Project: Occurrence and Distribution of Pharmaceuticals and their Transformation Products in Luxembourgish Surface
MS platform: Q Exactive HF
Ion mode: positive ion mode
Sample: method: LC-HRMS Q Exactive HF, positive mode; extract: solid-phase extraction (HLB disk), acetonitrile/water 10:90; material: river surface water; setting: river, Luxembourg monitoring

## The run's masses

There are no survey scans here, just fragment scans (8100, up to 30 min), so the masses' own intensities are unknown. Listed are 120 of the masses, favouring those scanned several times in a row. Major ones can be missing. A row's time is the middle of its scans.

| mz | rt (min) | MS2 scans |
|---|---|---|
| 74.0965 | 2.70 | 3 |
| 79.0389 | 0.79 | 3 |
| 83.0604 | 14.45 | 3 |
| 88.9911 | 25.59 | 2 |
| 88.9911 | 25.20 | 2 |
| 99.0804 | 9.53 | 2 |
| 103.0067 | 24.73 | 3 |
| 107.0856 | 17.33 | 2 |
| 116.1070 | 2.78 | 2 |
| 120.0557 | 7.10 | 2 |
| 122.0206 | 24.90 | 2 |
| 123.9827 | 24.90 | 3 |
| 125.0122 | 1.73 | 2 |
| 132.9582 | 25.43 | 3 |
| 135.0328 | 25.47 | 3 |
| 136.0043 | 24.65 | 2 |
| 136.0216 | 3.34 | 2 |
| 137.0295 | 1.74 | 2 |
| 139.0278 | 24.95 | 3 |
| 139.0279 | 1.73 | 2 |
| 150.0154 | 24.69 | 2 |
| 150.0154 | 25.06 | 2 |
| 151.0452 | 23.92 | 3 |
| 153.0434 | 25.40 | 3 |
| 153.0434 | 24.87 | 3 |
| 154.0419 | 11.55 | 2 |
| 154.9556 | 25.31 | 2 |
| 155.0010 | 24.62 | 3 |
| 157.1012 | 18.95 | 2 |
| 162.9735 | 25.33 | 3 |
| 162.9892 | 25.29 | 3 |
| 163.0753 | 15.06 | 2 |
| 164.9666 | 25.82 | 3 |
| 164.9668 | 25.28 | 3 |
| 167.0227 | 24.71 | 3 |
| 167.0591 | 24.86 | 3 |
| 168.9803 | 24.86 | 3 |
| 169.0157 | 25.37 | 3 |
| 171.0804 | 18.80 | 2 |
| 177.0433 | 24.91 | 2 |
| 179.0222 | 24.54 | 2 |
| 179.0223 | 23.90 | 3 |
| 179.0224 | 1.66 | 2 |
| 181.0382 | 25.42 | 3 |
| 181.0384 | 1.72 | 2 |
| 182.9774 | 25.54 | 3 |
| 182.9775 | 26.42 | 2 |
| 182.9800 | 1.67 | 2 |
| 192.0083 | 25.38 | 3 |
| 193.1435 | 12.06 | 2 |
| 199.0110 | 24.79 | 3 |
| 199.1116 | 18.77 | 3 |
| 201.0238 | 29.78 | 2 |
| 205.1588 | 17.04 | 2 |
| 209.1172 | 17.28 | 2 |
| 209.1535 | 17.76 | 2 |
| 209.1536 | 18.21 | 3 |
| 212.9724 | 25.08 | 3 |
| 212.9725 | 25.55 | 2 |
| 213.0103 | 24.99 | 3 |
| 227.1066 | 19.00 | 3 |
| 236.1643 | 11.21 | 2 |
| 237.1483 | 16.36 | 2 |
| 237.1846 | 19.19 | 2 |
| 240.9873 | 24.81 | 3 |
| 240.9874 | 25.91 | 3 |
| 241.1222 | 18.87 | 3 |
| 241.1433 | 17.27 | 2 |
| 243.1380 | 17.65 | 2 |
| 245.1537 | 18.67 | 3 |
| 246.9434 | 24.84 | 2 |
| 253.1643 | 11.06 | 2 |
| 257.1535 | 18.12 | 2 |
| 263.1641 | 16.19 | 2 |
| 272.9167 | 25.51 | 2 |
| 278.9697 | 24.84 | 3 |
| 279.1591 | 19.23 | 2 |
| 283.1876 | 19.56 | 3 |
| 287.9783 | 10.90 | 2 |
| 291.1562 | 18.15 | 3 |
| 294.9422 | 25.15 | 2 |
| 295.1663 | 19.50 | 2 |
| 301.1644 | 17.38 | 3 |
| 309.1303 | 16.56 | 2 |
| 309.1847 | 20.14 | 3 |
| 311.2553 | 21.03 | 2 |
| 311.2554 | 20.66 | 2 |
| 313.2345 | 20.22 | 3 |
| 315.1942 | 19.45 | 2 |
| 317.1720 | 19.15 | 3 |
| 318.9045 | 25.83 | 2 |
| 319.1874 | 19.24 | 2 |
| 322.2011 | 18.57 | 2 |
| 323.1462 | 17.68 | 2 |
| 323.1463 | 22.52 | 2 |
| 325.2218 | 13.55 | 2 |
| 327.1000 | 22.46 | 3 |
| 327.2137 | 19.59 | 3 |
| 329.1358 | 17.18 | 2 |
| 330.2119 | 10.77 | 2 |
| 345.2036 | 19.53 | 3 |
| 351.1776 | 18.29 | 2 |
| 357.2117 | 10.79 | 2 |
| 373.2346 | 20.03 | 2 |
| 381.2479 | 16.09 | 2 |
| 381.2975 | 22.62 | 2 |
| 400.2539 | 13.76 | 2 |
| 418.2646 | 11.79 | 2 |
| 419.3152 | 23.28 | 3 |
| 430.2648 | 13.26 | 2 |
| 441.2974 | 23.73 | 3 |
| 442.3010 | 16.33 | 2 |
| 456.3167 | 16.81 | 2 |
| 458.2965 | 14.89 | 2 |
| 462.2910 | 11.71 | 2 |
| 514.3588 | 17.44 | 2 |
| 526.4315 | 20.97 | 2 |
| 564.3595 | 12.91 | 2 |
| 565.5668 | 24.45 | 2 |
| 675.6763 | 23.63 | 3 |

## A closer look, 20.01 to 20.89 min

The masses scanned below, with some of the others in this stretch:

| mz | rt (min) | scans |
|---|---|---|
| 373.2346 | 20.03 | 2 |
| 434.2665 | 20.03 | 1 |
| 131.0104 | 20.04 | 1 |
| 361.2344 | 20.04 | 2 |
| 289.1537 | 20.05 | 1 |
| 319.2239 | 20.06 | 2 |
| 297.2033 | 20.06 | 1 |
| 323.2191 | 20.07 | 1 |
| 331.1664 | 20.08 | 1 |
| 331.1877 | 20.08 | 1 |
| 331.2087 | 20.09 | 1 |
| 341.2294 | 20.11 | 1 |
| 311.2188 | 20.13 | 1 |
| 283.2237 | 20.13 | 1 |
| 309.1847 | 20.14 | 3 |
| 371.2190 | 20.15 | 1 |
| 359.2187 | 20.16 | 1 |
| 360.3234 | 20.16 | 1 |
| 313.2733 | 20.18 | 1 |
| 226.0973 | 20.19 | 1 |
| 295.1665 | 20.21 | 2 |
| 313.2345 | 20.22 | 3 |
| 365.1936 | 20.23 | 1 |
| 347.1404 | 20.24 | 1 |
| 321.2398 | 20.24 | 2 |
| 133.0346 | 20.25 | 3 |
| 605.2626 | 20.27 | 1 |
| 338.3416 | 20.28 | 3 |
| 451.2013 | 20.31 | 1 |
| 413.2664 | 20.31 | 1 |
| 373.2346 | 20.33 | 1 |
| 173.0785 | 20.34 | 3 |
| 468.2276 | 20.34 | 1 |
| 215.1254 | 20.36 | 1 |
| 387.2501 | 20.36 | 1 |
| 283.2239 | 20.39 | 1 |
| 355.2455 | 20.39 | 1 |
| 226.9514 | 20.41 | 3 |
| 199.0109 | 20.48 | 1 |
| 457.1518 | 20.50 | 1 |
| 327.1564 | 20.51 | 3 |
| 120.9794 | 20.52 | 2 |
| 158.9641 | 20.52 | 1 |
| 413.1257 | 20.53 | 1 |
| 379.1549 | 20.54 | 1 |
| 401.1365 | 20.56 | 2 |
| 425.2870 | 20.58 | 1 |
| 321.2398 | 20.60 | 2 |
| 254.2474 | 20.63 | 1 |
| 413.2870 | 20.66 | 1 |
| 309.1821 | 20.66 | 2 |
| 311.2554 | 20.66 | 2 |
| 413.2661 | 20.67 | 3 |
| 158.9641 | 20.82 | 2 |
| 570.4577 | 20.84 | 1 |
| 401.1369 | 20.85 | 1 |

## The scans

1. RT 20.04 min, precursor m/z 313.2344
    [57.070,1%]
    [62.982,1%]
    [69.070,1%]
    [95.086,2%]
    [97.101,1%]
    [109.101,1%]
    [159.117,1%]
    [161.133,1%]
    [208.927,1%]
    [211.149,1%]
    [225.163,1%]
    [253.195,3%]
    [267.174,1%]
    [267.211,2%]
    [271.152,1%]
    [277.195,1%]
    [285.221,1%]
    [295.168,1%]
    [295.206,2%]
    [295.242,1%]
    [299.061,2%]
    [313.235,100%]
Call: Tentative composition C16H34NaO4+. This ion alone may not settle the call.

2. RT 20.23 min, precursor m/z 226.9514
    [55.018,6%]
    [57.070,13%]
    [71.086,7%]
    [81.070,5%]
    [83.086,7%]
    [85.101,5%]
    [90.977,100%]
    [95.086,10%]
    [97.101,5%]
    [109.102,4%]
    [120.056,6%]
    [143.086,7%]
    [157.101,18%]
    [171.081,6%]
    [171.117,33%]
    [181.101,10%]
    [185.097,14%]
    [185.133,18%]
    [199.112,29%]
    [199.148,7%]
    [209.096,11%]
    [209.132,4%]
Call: Reads as salt cluster ion. Confidence 0.97.

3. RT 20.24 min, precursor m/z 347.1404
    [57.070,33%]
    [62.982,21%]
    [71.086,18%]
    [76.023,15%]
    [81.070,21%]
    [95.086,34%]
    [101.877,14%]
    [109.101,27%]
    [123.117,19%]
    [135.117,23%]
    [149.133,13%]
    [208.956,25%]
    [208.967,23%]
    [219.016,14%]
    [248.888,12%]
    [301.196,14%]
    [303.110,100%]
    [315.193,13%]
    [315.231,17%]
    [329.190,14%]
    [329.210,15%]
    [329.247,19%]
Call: Ion formula C21H24KO2+; adduct and structure open. This ion alone may not settle the call.

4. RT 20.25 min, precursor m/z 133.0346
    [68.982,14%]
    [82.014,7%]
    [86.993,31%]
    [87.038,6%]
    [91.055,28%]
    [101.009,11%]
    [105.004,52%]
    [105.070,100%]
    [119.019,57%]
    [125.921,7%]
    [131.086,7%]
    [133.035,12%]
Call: Likely magnesium adduct ion: MgC3H9O4+. Confidence 0.83.

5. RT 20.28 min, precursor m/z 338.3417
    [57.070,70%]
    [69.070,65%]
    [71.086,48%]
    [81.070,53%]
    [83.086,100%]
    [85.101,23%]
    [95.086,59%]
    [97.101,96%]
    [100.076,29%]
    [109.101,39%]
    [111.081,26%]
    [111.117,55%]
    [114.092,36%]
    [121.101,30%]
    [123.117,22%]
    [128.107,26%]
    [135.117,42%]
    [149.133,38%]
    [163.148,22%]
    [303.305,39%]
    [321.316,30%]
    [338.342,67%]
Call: Losses from the precursor: NH3 to 321.316, H2O + NH3 to 303.305. Assigned ions: 97.101 C7H13+, 83.086 C6H11+, 57.070 C4H9+. Ion C22H44NO+, likely [M+H]+ of C22H43NO; structure open. Confidence 0.95.

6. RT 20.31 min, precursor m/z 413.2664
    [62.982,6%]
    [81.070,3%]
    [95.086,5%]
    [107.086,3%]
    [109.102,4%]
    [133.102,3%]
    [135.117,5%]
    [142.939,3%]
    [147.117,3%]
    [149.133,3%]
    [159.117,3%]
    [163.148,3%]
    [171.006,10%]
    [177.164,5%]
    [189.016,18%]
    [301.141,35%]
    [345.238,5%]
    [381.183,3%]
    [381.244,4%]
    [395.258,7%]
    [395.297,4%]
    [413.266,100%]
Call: Fragment formulas: 301.141 C16H22NaO4+, 189.016 C8H6NaO4+, 177.164 C13H21+, 135.117 C10H15+, 109.102 C8H13+, 95.086 C7H11+. [M+Na]+ of C24H38O4: Dioctyl Phthalate, CCCCCCCCOC(=O)c1ccccc1C(=O)OCCCCCCCC, or an isomer much like it. Confidence 0.93.

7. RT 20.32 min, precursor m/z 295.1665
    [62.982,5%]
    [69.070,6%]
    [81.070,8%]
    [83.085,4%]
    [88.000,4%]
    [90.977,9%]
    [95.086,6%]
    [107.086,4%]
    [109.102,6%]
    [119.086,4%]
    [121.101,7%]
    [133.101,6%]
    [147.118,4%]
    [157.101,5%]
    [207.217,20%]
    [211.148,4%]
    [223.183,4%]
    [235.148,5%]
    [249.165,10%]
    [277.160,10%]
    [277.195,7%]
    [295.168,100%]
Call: Tentative composition C18H24NaO2+. May be an in-source fragment.

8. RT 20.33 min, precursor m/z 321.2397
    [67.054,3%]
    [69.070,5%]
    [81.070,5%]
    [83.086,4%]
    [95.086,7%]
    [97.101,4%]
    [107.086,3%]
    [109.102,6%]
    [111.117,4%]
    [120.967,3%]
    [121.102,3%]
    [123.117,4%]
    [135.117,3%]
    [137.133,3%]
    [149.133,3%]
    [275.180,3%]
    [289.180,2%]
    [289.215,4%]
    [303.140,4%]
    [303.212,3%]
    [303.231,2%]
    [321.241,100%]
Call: Losses from the precursor: CH4O to 289.215. Tentative composition C18H34NaO3+. This spectrum alone may not be enough to confirm it. Confidence 0.60.

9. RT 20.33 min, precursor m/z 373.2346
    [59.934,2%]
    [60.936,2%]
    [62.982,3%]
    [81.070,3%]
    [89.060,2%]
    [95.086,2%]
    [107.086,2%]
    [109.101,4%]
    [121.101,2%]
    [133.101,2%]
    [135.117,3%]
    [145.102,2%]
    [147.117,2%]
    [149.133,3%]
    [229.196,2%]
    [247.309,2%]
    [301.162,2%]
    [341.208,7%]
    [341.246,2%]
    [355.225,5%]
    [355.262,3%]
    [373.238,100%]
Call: Assigned ions: 355.225 C21H32NaO3+, 341.208 C20H30NaO3+, 109.101 C8H13+, 81.070 C6H9+. Ion formula C21H34NaO4+; adduct and structure open. Confidence 0.91.

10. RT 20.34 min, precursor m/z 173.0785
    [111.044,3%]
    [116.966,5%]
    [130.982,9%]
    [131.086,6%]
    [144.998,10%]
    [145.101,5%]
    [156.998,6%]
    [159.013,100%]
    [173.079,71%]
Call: Tentative composition C6H14NaO4+. This ion alone may not settle the call.

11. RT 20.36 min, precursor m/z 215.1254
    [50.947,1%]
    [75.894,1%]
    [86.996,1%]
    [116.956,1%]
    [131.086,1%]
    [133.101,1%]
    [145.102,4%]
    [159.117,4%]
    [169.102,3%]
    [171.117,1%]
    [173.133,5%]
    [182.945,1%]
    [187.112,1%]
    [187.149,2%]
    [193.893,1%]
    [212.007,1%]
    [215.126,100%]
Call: Not annotated.

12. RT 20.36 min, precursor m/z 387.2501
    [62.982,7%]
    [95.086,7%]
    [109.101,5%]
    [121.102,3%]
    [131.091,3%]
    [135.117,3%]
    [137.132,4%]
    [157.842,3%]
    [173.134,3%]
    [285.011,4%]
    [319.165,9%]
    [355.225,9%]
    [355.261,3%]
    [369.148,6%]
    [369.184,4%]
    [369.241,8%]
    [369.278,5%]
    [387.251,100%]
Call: Losses from the precursor: H2O to 369.241, CH4O to 355.225. Assigned product ions: 369.241 C22H34NaO3+, 355.225 C21H32NaO3+, 109.101 C8H13+, 95.086 C7H11+. Ion C22H36NaO4+, likely [M+Na]+ of C22H36O4; structure open.

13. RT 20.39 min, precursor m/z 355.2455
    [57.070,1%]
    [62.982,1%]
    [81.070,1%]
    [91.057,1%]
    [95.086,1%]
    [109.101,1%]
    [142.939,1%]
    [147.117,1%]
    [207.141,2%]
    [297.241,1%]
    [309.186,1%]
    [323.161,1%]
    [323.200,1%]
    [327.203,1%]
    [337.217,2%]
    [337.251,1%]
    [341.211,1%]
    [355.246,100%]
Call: Low-mass fragments fit 147.117 C11H15+, 109.101 C8H13+, 95.086 C7H11+, 81.070 C6H9+, 57.070 C4H9+.

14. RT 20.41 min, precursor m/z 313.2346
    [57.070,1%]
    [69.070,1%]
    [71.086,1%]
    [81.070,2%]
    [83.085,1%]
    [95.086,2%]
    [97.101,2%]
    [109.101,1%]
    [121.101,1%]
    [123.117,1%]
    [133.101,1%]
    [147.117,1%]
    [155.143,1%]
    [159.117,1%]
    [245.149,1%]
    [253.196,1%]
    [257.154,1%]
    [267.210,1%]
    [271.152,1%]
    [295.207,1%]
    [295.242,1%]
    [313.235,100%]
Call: Low-mass fragments fit 109.101 C8H13+, 97.101 C7H13+, 95.086 C7H11+, 83.085 C6H11+, 81.070 C6H9+.

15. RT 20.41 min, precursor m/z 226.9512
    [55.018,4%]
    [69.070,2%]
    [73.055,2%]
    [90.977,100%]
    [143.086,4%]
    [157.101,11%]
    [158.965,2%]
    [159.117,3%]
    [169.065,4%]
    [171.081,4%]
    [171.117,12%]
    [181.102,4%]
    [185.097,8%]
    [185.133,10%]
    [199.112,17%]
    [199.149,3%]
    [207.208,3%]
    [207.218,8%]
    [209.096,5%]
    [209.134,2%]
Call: Reads as salt cluster ion. Confidence 0.97.

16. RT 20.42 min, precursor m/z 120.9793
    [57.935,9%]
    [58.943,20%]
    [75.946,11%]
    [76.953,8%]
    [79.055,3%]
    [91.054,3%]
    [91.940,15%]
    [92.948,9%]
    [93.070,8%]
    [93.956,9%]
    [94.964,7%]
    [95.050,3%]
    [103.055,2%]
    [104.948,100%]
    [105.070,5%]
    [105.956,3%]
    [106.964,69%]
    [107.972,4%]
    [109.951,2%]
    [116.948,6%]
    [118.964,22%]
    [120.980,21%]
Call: Reads as inorganic or metal-containing ion. Confidence 0.80.

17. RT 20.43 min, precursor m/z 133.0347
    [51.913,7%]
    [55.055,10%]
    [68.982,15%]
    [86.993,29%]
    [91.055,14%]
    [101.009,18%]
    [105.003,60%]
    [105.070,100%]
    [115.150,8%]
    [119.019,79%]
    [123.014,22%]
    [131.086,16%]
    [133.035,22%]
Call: Likely magnesium adduct ion: MgC3H9O4+. Confidence 0.83.

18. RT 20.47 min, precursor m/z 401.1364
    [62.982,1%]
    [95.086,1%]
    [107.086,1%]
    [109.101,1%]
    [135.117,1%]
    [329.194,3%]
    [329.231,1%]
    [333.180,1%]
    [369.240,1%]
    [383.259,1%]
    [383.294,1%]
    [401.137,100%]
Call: Low-mass fragments fit 135.117 C10H15+, 109.101 C8H13+, 107.086 C8H11+, 95.086 C7H11+.

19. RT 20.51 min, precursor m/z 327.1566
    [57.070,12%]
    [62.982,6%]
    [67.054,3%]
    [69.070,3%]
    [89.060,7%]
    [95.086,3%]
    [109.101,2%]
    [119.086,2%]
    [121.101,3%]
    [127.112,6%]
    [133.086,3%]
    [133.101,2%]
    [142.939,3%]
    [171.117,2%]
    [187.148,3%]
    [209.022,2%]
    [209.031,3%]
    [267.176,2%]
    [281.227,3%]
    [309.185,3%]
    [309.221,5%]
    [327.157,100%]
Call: Fragment formulas: 187.148 C14H19+, 127.112 C8H15O+, 95.086 C7H11+, 57.070 C4H9+. Tentative composition C18H24NaO4+. Confidence 0.61.

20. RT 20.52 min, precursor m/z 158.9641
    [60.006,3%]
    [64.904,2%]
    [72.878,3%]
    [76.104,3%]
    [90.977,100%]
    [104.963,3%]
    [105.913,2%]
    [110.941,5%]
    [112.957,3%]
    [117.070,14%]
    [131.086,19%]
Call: Reads as salt cluster ion. Confidence 0.80.

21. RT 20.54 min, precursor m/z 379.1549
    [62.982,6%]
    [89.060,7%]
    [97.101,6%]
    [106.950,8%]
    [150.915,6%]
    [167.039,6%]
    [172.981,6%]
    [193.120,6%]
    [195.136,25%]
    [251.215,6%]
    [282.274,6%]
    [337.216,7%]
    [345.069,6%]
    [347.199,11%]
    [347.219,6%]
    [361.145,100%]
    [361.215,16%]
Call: Losses from the precursor: H2O to 361.145. Tentative composition C18H28NaO5S+. A better scan would help confirm this. Confidence 0.70.

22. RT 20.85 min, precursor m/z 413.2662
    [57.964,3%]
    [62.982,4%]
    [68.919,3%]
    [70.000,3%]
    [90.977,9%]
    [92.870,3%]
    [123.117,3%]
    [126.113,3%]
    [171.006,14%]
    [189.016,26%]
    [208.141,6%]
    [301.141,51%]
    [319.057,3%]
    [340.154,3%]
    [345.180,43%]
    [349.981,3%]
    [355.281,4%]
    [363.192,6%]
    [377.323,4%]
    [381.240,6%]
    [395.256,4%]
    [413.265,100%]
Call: Losses from the precursor: CH4O to 381.240. Peaks explained: 395.256 C24H36NaO3+, 381.240 C23H34NaO3+, 301.141 C16H22NaO4+, 189.016 C8H6NaO4+, 123.117 C9H15+. [M+Na]+ of C24H38O4; a weak lead is Diisooctyl phthalate, CC(C)CCCCCOC(=O)c1ccccc1C(=O)OCCCCCC(C)C or something close to it. Confidence 0.60.

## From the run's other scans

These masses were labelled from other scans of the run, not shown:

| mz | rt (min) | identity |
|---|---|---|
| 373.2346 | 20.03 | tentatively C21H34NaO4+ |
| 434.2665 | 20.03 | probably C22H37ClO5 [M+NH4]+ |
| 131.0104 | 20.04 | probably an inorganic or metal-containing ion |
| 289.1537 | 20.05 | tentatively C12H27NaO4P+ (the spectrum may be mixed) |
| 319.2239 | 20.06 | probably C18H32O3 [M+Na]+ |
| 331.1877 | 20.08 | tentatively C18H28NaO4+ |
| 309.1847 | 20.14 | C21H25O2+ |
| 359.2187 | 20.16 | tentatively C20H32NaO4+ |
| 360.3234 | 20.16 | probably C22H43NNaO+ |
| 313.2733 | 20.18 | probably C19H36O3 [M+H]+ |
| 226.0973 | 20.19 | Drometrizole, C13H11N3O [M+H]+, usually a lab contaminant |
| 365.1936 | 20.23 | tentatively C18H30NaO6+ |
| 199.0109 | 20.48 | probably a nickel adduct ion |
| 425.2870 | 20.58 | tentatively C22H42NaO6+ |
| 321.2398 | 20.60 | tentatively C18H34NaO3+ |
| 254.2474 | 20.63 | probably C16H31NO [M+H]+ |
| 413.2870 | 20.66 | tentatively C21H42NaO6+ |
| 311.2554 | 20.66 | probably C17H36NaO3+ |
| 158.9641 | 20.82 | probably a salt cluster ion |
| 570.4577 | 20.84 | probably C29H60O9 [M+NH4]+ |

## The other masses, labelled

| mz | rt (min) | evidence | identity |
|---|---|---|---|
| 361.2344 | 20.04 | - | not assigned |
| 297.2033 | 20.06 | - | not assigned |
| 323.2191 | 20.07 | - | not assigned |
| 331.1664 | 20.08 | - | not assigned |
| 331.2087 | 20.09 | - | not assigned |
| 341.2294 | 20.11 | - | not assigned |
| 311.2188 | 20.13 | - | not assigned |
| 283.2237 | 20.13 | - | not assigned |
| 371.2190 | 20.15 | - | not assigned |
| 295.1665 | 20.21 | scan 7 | tentatively C18H24NaO2+ |
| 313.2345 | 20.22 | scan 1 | tentatively C16H34NaO4+ |
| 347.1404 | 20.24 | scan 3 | probably C21H24KO2+ |
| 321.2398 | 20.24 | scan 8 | tentatively C18H34NaO3+ |
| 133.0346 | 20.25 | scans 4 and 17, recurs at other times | probably a magnesium adduct ion (perhaps background, or a peak's tail) |
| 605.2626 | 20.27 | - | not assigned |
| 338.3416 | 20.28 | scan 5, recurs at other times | probably C22H43NO [M+H]+ (perhaps background, or a peak's tail) |
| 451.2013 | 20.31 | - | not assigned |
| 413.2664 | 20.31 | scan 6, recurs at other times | Dioctyl Phthalate or an isomer, C24H38O4 [M+Na]+, usually a lab contaminant (perhaps background, or a peak's tail) |
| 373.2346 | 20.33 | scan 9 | C21H34NaO4+ |
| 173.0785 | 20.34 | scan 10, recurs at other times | tentatively C6H14NaO4+ (perhaps background, or a peak's tail) |
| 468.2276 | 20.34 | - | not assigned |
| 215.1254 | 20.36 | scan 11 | not assigned |
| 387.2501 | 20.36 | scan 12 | probably C22H36O4 [M+Na]+ |
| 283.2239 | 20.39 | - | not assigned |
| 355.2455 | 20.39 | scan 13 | not assigned |
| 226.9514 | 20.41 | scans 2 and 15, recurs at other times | probably a salt cluster ion (perhaps background, or a peak's tail) |
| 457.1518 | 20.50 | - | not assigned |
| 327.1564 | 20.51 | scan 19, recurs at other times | tentatively C18H24NaO4+ (perhaps background, or a peak's tail) |
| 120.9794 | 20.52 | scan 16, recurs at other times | probably an inorganic or metal-containing ion (perhaps background, or a peak's tail) |
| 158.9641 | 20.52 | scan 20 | probably a salt cluster ion |
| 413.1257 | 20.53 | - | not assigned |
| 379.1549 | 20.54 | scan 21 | tentatively C18H28NaO5S+ |
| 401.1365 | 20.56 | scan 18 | not assigned |
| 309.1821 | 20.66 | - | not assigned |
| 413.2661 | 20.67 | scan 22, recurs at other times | tentatively Diisooctyl phthalate or an isomer, C24H38O4 [M+Na]+, usually a lab contaminant (perhaps background, or a peak's tail) |
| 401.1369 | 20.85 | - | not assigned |